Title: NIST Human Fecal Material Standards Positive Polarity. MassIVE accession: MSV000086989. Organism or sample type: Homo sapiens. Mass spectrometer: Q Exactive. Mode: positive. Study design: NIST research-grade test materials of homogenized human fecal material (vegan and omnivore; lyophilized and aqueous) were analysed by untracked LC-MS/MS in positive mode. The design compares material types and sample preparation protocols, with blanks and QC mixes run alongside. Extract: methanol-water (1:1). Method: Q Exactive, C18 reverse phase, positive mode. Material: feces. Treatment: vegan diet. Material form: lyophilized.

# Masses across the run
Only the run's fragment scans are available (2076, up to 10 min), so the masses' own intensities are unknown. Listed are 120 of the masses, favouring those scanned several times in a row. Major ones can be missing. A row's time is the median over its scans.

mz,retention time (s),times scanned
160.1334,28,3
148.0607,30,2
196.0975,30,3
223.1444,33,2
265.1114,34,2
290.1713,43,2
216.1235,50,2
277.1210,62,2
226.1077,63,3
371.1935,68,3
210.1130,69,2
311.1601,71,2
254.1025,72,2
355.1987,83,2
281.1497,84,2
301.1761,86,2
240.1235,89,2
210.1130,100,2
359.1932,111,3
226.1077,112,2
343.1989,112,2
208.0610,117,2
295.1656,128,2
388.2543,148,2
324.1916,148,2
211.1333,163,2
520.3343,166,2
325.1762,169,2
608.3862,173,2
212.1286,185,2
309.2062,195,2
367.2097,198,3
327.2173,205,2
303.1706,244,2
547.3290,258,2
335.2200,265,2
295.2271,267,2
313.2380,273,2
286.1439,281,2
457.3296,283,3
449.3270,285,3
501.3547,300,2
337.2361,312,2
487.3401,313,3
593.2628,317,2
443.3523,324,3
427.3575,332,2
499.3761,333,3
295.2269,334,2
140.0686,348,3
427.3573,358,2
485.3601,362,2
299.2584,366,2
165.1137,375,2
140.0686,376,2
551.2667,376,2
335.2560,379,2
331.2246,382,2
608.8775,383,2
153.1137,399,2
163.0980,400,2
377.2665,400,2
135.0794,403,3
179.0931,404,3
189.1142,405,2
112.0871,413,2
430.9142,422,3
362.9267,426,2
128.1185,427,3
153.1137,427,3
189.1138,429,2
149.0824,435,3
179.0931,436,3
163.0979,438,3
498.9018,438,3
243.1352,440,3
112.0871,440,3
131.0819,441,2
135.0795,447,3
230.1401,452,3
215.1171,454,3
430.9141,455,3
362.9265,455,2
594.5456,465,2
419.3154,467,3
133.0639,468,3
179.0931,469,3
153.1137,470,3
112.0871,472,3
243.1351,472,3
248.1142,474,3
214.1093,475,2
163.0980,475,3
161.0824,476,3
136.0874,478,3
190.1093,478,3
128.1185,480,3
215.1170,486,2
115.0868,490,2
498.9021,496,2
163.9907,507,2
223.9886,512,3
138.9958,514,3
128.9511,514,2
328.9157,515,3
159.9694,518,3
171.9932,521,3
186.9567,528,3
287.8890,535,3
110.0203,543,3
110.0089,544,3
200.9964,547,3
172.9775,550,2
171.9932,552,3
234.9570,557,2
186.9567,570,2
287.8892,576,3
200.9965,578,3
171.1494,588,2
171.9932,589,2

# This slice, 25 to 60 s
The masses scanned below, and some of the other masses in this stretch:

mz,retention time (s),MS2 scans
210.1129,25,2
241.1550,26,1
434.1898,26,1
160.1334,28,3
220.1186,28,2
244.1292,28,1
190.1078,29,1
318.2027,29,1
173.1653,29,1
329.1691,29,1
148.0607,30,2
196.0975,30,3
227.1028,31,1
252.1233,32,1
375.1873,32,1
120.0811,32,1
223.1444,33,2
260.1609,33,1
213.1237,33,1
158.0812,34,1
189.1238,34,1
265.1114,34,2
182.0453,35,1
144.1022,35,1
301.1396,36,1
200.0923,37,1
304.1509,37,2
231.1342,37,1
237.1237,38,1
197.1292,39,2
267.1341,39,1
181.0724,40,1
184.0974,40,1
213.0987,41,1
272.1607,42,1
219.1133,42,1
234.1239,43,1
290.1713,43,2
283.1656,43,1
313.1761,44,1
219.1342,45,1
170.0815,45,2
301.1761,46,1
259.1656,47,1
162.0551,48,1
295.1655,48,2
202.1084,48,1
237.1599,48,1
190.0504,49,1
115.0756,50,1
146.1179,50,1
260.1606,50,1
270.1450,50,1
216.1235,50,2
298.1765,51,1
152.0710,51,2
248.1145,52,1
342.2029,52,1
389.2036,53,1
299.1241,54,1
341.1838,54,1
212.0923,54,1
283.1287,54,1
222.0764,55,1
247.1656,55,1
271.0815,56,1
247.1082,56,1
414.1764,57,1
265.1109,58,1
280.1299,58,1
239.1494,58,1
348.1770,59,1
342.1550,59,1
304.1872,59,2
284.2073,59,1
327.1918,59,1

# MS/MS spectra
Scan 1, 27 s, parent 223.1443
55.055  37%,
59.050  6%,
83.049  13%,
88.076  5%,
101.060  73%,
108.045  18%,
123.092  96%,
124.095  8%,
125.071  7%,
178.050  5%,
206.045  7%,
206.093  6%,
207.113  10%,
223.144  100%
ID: The ion is C12H19N2O2+. (p = 0.96).
Peak formulas, by exact mass:
55.055 = C4H7+
59.050 = C3H7O+
83.049 = C5H7O+
88.076 = C4H10NO+
101.060 = C5H9O2+
108.045 = C6H6NO+
123.092 = C7H11N2+
125.071 = C6H9N2O+ (C6H10O lost)
207.113 = C11H15N2O2+ (CH4 lost)
223.144 = C12H19N2O2+ precursor

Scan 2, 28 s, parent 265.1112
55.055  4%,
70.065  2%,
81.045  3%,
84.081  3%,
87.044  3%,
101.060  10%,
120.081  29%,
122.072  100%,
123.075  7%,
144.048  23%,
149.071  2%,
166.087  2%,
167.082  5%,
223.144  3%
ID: The ion is C12H17N4OS+. (p = 1.00). Class: Diazines.
Peak formulas, by exact mass:
120.081 = C8H10N+
122.072 = C6H8N3+
144.048 = C6H10NOS+

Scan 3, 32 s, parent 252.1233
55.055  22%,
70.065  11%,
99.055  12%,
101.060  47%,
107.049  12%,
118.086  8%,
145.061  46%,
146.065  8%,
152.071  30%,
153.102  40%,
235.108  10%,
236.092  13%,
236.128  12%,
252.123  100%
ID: The ion is C13H18NO4+. (p = 0.99).
Peak formulas, by exact mass:
55.055 = C4H7+
70.065 = C4H8N+
101.060 = C5H9O2+
107.049 = C7H7O+
118.086 = C5H12NO2+
152.071 = C8H10NO2+
236.092 = C12H14NO4+ (CH4 lost)
252.123 = C13H18NO4+ precursor

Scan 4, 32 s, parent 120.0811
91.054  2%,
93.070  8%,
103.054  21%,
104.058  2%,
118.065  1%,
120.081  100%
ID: The ion is C8H10N+. (p = 1.00).
Peak formulas, by exact mass:
91.054 = C7H7+ (CH3N lost)
93.070 = C7H9+ (HCN lost)
103.054 = C8H7+ (NH3 lost)
120.081 = C8H10N+ precursor

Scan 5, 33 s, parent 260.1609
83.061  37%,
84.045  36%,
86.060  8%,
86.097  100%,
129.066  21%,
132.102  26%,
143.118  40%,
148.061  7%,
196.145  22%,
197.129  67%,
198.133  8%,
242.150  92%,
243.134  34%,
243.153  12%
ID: C11H22N3O4+; most likely C11H21N3O4 as [M+H]+. No structure assigned. (p = 0.99). Class: Carboxylic acids and derivatives.
Peak formulas, by exact mass:
83.061 = C4H7N2+
84.045 = C4H6NO+
86.060 = C4H8NO+
86.097 = C5H12N+
129.066 = C5H9N2O2+
132.102 = C6H14NO2+
143.118 = C7H15N2O+
148.061 = C5H10NO4+
196.145 = C10H18N3O+ (CH2O2 + H2O lost)
197.129 = C10H17N2O2+ (CH5NO2 lost)
242.150 = C11H20N3O3+ (H2O lost)
243.134 = C11H19N2O4+ (NH3 lost)
Ranked candidates for C11H21N3O4 [M+H]+:
Gln-Ile, CCC(C)C(NC(=O)C(N)CCC(N)=O)C(=O)O 10%
Gln-Leu, CC(C)CC(NC(=O)C(N)CCC(N)=O)C(=O)O 6%
not listed 84%

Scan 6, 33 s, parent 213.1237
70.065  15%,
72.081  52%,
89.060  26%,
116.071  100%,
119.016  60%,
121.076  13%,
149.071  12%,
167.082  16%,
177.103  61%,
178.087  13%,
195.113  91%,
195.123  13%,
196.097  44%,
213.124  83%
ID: C10H17N2O3+; most likely C10H16N2O3 as [M+H]+. No structure assigned. (p = 0.95).
Peak formulas, by exact mass:
70.065 = C4H8N+
72.081 = C4H10N+
89.060 = C4H9O2+
116.071 = C5H10NO2+ (C5H7NO lost)
121.076 = C7H9N2+ (C3H8O3 lost)
149.071 = C8H9N2O+
167.082 = C8H11N2O2+ (C2H6O lost)
177.103 = C10H13N2O+ (2 H2O lost)
178.087 = C10H12NO2+ (H2O + NH3 lost)
195.113 = C10H15N2O2+ (H2O lost)
196.097 = C10H14NO3+ (NH3 lost)
213.124 = C10H17N2O3+ precursor
Ranked candidates for C10H16N2O3 [M+H]+:
OCCc1cnc(CCO)c(CCO)n1 (in silico) 16%
not listed 84%

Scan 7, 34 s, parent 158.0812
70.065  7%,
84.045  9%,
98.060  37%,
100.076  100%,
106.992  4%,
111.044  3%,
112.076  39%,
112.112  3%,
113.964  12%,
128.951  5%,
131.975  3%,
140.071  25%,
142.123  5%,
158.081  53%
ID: C7H12NO3+; most likely C7H11NO3 as [M+H]+. No structure assigned. (p = 0.78).
Peak formulas, by exact mass:
70.065 = C4H8N+ (C3H4O3 lost)
84.045 = C4H6NO+ (C3H6O2 lost)
98.060 = C5H8NO+ (C2H4O2 lost)
100.076 = C5H10NO+ (C2H2O2 lost)
112.076 = C6H10NO+ (CH2O2 lost)
140.071 = C7H10NO2+ (H2O lost)
158.081 = C7H12NO3+ precursor
Ranked candidates for C7H11NO3 [M+H]+:
N-acetylproline, CC(=O)N1CCCC1C(=O)O 14%
not listed 86%

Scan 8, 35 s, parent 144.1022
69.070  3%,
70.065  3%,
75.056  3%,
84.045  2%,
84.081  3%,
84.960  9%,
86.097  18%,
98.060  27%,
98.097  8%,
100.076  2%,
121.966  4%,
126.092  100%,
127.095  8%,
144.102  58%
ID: The ion is C7H14NO2+. (p = 0.97).
Peak formulas, by exact mass:
86.097 = C5H12N+ (C2H2O2 lost)
98.060 = C5H8NO+ (C2H6O lost)
98.097 = C6H12N+ (CH2O2 lost)
126.092 = C7H12NO+ (H2O lost)
144.102 = C7H14NO2+ precursor

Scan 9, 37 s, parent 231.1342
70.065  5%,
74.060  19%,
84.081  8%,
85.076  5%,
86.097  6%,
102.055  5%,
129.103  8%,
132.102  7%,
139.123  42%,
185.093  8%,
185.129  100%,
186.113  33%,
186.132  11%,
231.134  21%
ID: C10H19N2O4+; most likely C10H18N2O4 as [M+H]+. No structure assigned. (p = 0.98). Class: Carboxylic acids and derivatives.
Peak formulas, by exact mass:
70.065 = C4H8N+
74.060 = C3H8NO+
84.081 = C5H10N+
85.076 = C4H9N2+
86.097 = C5H12N+
102.055 = C4H8NO2+
129.103 = C6H13N2O+
132.102 = C6H14NO2+ (C4H5NO2 lost)
139.123 = C8H15N2+ (C2H4O4 lost)
185.093 = C8H13N2O3+ (C2H6O lost)
185.129 = C9H17N2O2+ (CH2O2 lost)
186.113 = C9H16NO3+ (CH3NO lost)
231.134 = C10H19N2O4+ precursor
Ranked candidates for C10H18N2O4 [M+H]+:
CC(C)C(NN1CCCC1C(=O)O)C(=O)O 11%
not listed 89%

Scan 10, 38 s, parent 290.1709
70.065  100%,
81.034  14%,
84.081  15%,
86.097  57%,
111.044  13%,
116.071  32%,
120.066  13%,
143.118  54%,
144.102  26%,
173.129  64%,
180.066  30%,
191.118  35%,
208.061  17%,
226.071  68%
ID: C12H24N3O5+; most likely C12H23N3O5 as [M+H]+. No structure assigned. A better scan would help confirm this. (p = 0.84).
Peak formulas, by exact mass:
70.065 = C4H8N+
81.034 = C5H5O+
84.081 = C5H10N+
86.097 = C5H12N+
111.044 = C6H7O2+
116.071 = C5H10NO2+
120.066 = C4H10NO3+
143.118 = C7H15N2O+
144.102 = C7H14NO2+
173.129 = C8H17N2O2+
180.066 = C9H10NO3+
191.118 = C11H15N2O+

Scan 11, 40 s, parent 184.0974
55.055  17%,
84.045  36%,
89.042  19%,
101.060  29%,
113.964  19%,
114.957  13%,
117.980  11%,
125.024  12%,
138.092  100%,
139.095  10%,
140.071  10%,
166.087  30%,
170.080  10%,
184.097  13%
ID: The ion is C9H14NO3+. (p = 0.98).
Peak formulas, by exact mass:
55.055 = C4H7+
84.045 = C4H6NO+
101.060 = C5H9O2+ (C4H5NO lost)
125.024 = C6H5O3+ (C3H9N lost)
138.092 = C8H12NO+ (CH2O2 lost)
140.071 = C7H10NO2+ (C2H4O lost)
166.087 = C9H12NO2+ (H2O lost)
184.097 = C9H14NO3+ precursor

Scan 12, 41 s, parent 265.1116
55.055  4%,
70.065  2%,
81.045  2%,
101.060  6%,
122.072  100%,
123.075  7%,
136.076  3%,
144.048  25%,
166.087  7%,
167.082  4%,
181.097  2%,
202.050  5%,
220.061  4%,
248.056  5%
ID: The ion is C12H17N4OS+. (p = 1.00). Class: Diazines.
Peak formulas, by exact mass:
122.072 = C6H8N3+
144.048 = C6H10NOS+

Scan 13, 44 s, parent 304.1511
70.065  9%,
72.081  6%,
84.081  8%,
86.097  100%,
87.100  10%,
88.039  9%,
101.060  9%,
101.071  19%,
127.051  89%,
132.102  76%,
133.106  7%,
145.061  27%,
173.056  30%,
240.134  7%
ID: C12H22N3O6+; most likely C12H21N3O6 as [M+H]+. No structure assigned. (p = 0.95).
Peak formulas, by exact mass:
70.065 = C4H8N+
72.081 = C4H10N+
84.081 = C5H10N+
86.097 = C5H12N+
88.039 = C3H6NO2+
101.060 = C5H9O2+
101.071 = C4H9N2O+
127.051 = C5H7N2O2+
132.102 = C6H14NO2+
145.061 = C5H9N2O3+
173.056 = C6H9N2O4+
240.134 = C11H18N3O3+ (CH2O2 + H2O lost)
Ranked candidates for C12H21N3O6 [M+H]+:
Gly-Asp-Leu, CC(C)CC(NC(=O)C(CC(=O)O)NC(=O)CN)C(=O)O 11%
Gly-Asp-Ile, CCC(C)C(NC(=O)C(CC(=O)O)NC(=O)CN)C(=O)O 11%
not listed 78%

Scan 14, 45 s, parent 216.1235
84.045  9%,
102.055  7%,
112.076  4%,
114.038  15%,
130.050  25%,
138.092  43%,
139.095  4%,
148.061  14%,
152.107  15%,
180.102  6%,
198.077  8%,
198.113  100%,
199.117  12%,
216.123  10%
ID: The ion is C10H18NO4+. (p = 1.00).
Peak formulas, by exact mass:
84.045 = C4H6NO+
102.055 = C4H8NO2+
112.076 = C6H10NO+
130.050 = C5H8NO3+ (C5H10O lost)
138.092 = C8H12NO+ (C2H6O3 lost)
148.061 = C5H10NO4+ (C5H8 lost)
152.107 = C9H14NO+ (CH2O2 + H2O lost)
180.102 = C10H14NO2+ (2 H2O lost)
198.113 = C10H16NO3+ (H2O lost)
216.123 = C10H18NO4+ precursor

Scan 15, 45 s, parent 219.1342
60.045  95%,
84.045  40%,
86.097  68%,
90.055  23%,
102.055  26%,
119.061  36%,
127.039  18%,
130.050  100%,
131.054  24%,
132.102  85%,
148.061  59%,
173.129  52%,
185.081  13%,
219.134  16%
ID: C9H19N2O4+; most likely C9H18N2O4 as [M+H]+. No structure assigned. (p = 0.99). Class: Carboxylic acids and derivatives.
Peak formulas, by exact mass:
60.045 = C2H6NO+
84.045 = C4H6NO+
86.097 = C5H12N+
90.055 = C3H8NO2+
102.055 = C4H8NO2+
119.061 = C7H7N2+
127.039 = C6H7O3+
130.050 = C5H8NO3+ (C4H11NO lost)
132.102 = C6H14NO2+ (C3H5NO2 lost)
148.061 = C5H10NO4+ (C4H9N lost)
173.129 = C8H17N2O2+ (CH2O2 lost)
219.134 = C9H19N2O4+ precursor
Ranked candidates for C9H18N2O4 [M+H]+:
Ser-Ile, CCC(C)C(NC(=O)C(N)CO)C(=O)O 5%
Serylleucine, CC(C)CC(NC(=O)C(N)CO)C(=O)O 5%
not listed 90%

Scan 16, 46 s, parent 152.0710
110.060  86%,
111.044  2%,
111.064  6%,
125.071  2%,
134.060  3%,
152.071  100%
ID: [M+H]+ of C8H9NO2: Acetaminophen, CC(=O)Nc1ccc(O)cc1. (p = 0.91).
Peak formulas, by exact mass:
110.060 = C6H8NO+ (C2H2O lost)
152.071 = C8H10NO2+ precursor
Ranked candidates for C8H9NO2 [M+H]+:
Acetaminophen, CC(=O)Nc1ccc(O)cc1 91%
not listed 9%

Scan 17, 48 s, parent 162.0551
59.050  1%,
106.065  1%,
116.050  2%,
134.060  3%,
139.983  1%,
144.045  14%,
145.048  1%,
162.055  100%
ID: The ion is C9H8NO2+. (p = 1.00).
Peak formulas, by exact mass:
116.050 = C8H6N+ (CH2O2 lost)
134.060 = C8H8NO+ (CO lost)
144.045 = C9H6NO+ (H2O lost)
162.055 = C9H8NO2+ precursor

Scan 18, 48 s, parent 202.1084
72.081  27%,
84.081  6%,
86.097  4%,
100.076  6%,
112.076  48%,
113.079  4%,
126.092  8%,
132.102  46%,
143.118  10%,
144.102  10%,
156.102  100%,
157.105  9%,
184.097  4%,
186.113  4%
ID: C9H16NO4+; most likely C9H15NO4 as [M+H]+. No structure assigned. (p = 0.92). Class: Carboxylic acids and derivatives.
Peak formulas, by exact mass:
72.081 = C4H10N+
84.081 = C5H10N+
86.097 = C5H12N+
100.076 = C5H10NO+
112.076 = C6H10NO+ (C3H6O3 lost)
126.092 = C7H12NO+ (C2H4O3 lost)
132.102 = C6H14NO2+ (C3H2O2 lost)
144.102 = C7H14NO2+ (C2H2O2 lost)
156.102 = C8H14NO2+ (CH2O2 lost)

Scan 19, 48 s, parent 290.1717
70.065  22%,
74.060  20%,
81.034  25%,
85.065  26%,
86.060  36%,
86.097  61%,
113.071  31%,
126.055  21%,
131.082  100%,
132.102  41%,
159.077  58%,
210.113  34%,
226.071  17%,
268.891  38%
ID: C12H24N3O5+; most likely C12H23N3O5 as [M+H]+. No structure assigned. (p = 0.97).
Peak formulas, by exact mass:
70.065 = C4H8N+
74.060 = C3H8NO+
81.034 = C5H5O+
85.065 = C5H9O+
86.060 = C4H8NO+
86.097 = C5H12N+
113.071 = C5H9N2O+
126.055 = C6H8NO2+
131.082 = C5H11N2O2+
132.102 = C6H14NO2+
159.077 = C6H11N2O3+
210.113 = C11H16NO3+

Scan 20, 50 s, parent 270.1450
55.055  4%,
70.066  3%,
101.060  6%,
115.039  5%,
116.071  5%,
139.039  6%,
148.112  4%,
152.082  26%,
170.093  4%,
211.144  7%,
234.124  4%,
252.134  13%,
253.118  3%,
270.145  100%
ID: Ion formula probably C12H20N3O4+. (p = 0.77).
Peak formulas, by exact mass:
55.055 = C4H7+
70.066 = C4H8N+
101.060 = C5H9O2+
115.039 = C5H7O3+
116.071 = C5H10NO2+
139.039 = C7H7O3+
148.112 = C10H14N+
152.082 = C7H10N3O+
170.093 = C7H12N3O2+
211.144 = C11H19N2O2+ (CHNO2 lost)
234.124 = C12H16N3O2+ (2 H2O lost)
252.134 = C12H18N3O3+ (H2O lost)
253.118 = C12H17N2O4+ (NH3 lost)
270.145 = C12H20N3O4+ precursor

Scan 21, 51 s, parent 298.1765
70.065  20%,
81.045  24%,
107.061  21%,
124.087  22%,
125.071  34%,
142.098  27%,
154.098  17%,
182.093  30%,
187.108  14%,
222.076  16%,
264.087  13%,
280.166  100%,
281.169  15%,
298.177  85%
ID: C14H24N3O4+; most likely C14H23N3O4 as [M+H]+. No structure assigned. (p = 0.88). Class: Fatty Acyls.
Peak formulas, by exact mass:
70.065 = C4H8N+
81.045 = C4H5N2+
107.061 = C6H7N2+
124.087 = C6H10N3+
125.071 = C6H9N2O+
142.098 = C6H12N3O+
154.098 = C7H12N3O+
182.093 = C8H12N3O2+
187.108 = C8H15N2O3+
280.166 = C14H22N3O3+ (H2O lost)
298.177 = C14H24N3O4+ precursor
Ranked candidates for C14H23N3O4 [M+H]+:
O=C(O)CCCCCCC(=O)NC(CO)Cc1cnc[nH]1 (in silico) 20%
not listed 80%

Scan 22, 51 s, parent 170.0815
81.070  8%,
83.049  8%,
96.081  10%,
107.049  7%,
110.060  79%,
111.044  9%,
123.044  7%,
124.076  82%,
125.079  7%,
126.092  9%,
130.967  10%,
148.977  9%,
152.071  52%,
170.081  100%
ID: The ion is C8H12NO3+. (p = 0.99).
Peak formulas, by exact mass:
81.070 = C6H9+ (C2H3NO3 lost)
83.049 = C5H7O+ (C3H5NO2 lost)
96.081 = C6H10N+ (C2H2O3 lost)
107.049 = C7H7O+ (CH5NO2 lost)
110.060 = C6H8NO+ (C2H4O2 lost)
111.044 = C6H7O2+ (C2H5NO lost)
123.044 = C7H7O2+ (CH5NO lost)
124.076 = C7H10NO+ (CH2O2 lost)
126.092 = C7H12NO+ (CO2 lost)
152.071 = C8H10NO2+ (H2O lost)
170.081 = C8H12NO3+ precursor

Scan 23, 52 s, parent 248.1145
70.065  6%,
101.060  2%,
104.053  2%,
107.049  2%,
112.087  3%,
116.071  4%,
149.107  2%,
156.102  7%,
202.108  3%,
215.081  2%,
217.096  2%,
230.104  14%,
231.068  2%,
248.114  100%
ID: Ion formula probably C11H14N5O2+. (p = 0.56).
Peak formulas, by exact mass:
70.065 = C4H8N+
101.060 = C5H9O2+
107.049 = C7H7O+
112.087 = C5H10N3+
116.071 = C5H10NO2+
149.107 = C9H13N2+ (C2HN3O2 lost)
215.081 = C10H9N5O+•
217.096 = C10H11N5O+•
230.104 = C11H12N5O+ (H2O lost)
248.114 = C11H14N5O2+ precursor

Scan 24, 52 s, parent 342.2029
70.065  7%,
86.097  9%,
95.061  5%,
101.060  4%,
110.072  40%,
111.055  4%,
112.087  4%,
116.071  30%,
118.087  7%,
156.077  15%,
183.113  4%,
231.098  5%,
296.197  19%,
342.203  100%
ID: C16H28N3O5+; most likely C16H27N3O5 as [M+H]+. No structure assigned. (p = 0.83).
Peak formulas, by exact mass:
70.065 = C4H8N+
86.097 = C5H12N+
95.061 = C5H7N2+
101.060 = C5H9O2+
110.072 = C5H8N3+
111.055 = C5H7N2O+
112.087 = C5H10N3+
116.071 = C5H10NO2+
118.087 = C5H12NO2+
156.077 = C6H10N3O2+
183.113 = C9H15N2O2+
231.098 = C9H15N2O5+
296.197 = C15H26N3O3+ (CH2O2 lost)
342.203 = C16H28N3O5+ precursor

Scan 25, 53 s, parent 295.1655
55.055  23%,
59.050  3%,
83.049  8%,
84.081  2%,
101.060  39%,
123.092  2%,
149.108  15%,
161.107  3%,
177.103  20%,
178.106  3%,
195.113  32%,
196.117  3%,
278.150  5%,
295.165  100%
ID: The ion is C15H23N2O4+. (p = 0.95).
Peak formulas, by exact mass:
55.055 = C4H7+
59.050 = C3H7O+
83.049 = C5H7O+
84.081 = C5H10N+
101.060 = C5H9O2+
123.092 = C7H11N2+
149.108 = C9H13N2+
161.107 = C10H13N2+
177.103 = C10H13N2O+
195.113 = C10H15N2O2+
295.165 = C15H23N2O4+ precursor

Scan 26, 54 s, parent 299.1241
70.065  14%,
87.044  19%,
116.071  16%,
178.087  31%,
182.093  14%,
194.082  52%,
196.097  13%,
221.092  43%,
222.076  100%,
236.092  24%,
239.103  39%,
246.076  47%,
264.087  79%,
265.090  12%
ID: Ion formula probably C13H19N2O6+. (p = 0.74).
Peak formulas, by exact mass:
70.065 = C4H8N+
87.044 = C4H7O2+
116.071 = C5H10NO2+
178.087 = C10H12NO2+
194.082 = C10H12NO3+
196.097 = C10H14NO3+
221.092 = C11H13N2O3+ (C2H6O3 lost)
222.076 = C11H12NO4+ (C2H7NO2 lost)
236.092 = C12H14NO4+ (CH5NO2 lost)
239.103 = C11H15N2O4+ (C2H4O2 lost)
246.076 = C13H12NO4+ (2 H2O + NH3 lost)
264.087 = C13H14NO5+ (H2O + NH3 lost)
Ranked candidates for C13H15NO6 [M+NH4]+:
O=C(O)CCc1cc(O)c2n(c1=O)C(C(=O)O)CCC2 16%
not listed 84%

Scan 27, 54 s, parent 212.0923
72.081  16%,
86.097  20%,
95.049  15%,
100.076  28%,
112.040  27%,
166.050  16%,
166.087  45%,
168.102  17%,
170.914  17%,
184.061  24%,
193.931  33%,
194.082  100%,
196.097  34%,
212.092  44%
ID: The ion is C10H14NO4+. (p = 0.99).
Peak formulas, by exact mass:
72.081 = C4H10N+
95.049 = C6H7O+
100.076 = C5H10NO+
112.040 = C5H6NO2+
166.050 = C8H8NO3+ (C2H6O lost)
166.087 = C9H12NO2+ (CH2O2 lost)
168.102 = C9H14NO2+ (CO2 lost)
184.061 = C8H10NO4+ (C2H4 lost)
194.082 = C10H12NO3+ (H2O lost)
212.092 = C10H14NO4+ precursor

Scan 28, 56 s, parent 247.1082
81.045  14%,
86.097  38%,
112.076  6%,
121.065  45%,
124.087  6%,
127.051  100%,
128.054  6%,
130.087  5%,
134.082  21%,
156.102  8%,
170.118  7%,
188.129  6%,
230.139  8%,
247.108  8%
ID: C13H15N2O3+; most likely C13H14N2O3 as [M+H]+. No structure assigned. (p = 0.84).
Peak formulas, by exact mass:
81.045 = C4H5N2+
112.076 = C6H10NO+
121.065 = C8H9O+
127.051 = C5H7N2O2+
247.108 = C13H15N2O3+ precursor

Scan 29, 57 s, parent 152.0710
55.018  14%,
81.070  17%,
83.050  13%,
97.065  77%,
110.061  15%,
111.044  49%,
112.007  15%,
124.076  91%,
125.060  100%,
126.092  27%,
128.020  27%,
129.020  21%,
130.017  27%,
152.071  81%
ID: The ion is C8H10NO2+. (p = 0.93).
Peak formulas, by exact mass:
55.018 = C3H3O+ (C5H7NO lost)
81.070 = C6H9+ (C2HNO2 lost)
83.050 = C5H7O+ (C3H3NO lost)
97.065 = C6H9O+ (C2HNO lost)
110.061 = C6H8NO+ (C2H2O lost)
111.044 = C6H7O2+ (C2H3N lost)
124.076 = C7H10NO+ (CO lost)
125.060 = C7H9O2+ (HCN lost)
152.071 = C8H10NO2+ precursor

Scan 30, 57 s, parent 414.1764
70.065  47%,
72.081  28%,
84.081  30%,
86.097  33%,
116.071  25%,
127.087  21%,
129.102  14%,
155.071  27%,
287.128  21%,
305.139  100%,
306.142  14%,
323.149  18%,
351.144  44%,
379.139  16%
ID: The ion is C19H28NO9+. (p = 1.00).
Peak formulas, by exact mass:
155.071 = C8H11O3+
287.128 = C17H19O4+
305.139 = C17H21O5+
323.149 = C17H23O6+ (C2H5NO3 lost)
351.144 = C18H23O7+ (CH5NO2 lost)
379.139 = C19H23O8+ (H2O + NH3 lost)

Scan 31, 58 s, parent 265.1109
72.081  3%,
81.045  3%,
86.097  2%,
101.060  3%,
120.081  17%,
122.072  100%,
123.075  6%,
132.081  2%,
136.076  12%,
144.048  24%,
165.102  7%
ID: The ion is C12H17N4OS+. (p = 1.00). Class: Diazines.
Peak formulas, by exact mass:
120.081 = C8H10N+
122.072 = C6H8N3+
136.076 = C8H10NO+
144.048 = C6H10NOS+
165.102 = C9H13N2O+

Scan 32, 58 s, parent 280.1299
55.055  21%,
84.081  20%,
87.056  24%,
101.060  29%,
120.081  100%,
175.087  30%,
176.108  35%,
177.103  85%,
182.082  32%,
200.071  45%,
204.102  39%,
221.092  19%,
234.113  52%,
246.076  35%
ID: [M+H]+ of C13H17N3O4; a weak lead is asparaginyl-phenylalanine, NC(=O)CC(N)C(=O)NC(Cc1ccccc1)C(=O)O or something close to it. (p = 0.53).
Peak formulas, by exact mass:
55.055 = C4H7+
84.081 = C5H10N+
87.056 = C3H7N2O+
101.060 = C5H9O2+
120.081 = C8H10N+
175.087 = C10H11N2O+
176.108 = C11H14NO+
177.103 = C10H13N2O+
182.082 = C9H12NO3+ (C4H6N2O lost)
200.071 = C12H10NO2+
204.102 = C12H14NO2+ (CH4N2O2 lost)
221.092 = C11H13N2O3+ (C2H5NO lost)

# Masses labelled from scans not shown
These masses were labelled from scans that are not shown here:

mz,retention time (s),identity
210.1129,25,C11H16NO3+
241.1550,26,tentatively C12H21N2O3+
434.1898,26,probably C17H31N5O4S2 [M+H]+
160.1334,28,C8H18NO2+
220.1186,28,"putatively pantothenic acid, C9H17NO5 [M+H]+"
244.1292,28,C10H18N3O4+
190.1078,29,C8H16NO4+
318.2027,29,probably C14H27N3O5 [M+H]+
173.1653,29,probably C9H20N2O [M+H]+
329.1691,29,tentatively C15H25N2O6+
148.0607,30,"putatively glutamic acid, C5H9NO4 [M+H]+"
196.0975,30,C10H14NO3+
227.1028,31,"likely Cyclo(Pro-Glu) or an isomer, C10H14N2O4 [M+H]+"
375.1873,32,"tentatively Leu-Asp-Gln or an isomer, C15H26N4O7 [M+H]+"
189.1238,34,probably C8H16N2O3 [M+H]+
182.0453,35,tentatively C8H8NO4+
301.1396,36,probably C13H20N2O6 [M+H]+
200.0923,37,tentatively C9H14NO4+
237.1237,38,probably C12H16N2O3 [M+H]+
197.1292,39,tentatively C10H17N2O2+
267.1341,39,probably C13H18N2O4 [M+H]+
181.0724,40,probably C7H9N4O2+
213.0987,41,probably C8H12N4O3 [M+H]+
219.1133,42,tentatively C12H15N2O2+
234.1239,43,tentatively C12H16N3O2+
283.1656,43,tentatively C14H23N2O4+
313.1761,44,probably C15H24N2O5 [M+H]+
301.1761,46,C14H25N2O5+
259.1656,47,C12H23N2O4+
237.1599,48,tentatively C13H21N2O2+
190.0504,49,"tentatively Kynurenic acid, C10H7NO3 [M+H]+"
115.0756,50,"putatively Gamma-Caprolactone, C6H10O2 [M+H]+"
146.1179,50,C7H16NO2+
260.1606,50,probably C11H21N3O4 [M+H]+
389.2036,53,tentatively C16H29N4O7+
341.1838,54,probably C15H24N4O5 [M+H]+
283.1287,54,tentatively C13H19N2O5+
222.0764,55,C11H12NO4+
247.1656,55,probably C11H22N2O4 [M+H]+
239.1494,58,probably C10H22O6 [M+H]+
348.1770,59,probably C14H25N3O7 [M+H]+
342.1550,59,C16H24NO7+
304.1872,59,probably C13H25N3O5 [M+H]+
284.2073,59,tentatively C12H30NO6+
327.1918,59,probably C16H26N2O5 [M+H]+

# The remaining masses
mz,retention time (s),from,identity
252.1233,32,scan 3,C13H18NO4+
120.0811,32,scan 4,C8H10N+
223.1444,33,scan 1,C12H19N2O2+
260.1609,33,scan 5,probably C11H21N3O4 [M+H]+
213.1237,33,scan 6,probably C10H16N2O3 [M+H]+
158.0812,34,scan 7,probably C7H11NO3 [M+H]+
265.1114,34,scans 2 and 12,C12H17N4OS+
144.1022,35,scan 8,C7H14NO2+
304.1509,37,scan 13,probably C12H21N3O6 [M+H]+
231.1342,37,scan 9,probably C10H18N2O4 [M+H]+
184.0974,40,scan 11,C9H14NO3+
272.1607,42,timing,probably [M+H-H2O]+ of the molecule that gives 290.1713 (C12H23N3O5)
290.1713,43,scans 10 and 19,probably C12H23N3O5 [M+H]+
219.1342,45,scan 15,probably C9H18N2O4 [M+H]+
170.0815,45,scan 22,C8H12NO3+
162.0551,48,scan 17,C9H8NO2+
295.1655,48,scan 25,C15H23N2O4+
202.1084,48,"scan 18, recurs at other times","probably C9H15NO4 [M+H]+ (perhaps background, or a peak's tail)"
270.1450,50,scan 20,tentatively C12H20N3O4+
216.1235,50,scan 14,C10H18NO4+
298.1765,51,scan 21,probably C14H23N3O4 [M+H]+
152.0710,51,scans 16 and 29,"Acetaminophen, C8H9NO2 [M+H]+"
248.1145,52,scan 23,tentatively C11H14N5O2+
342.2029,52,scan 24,probably C16H27N3O5 [M+H]+
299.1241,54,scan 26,tentatively C13H19N2O6+
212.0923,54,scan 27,C10H14NO4+
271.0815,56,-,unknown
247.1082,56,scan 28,probably C13H14N2O3 [M+H]+
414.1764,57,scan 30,C19H28NO9+
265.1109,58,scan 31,C12H17N4OS+
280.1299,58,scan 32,"tentatively asparaginyl-phenylalanine or an isomer, C13H17N3O4 [M+H]+"

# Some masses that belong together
- At 43 s, 2 masses probably come from one molecule, C12H23N3O5: 290.1713 [M+H]+ and 272.1607 [M+H-H2O]+.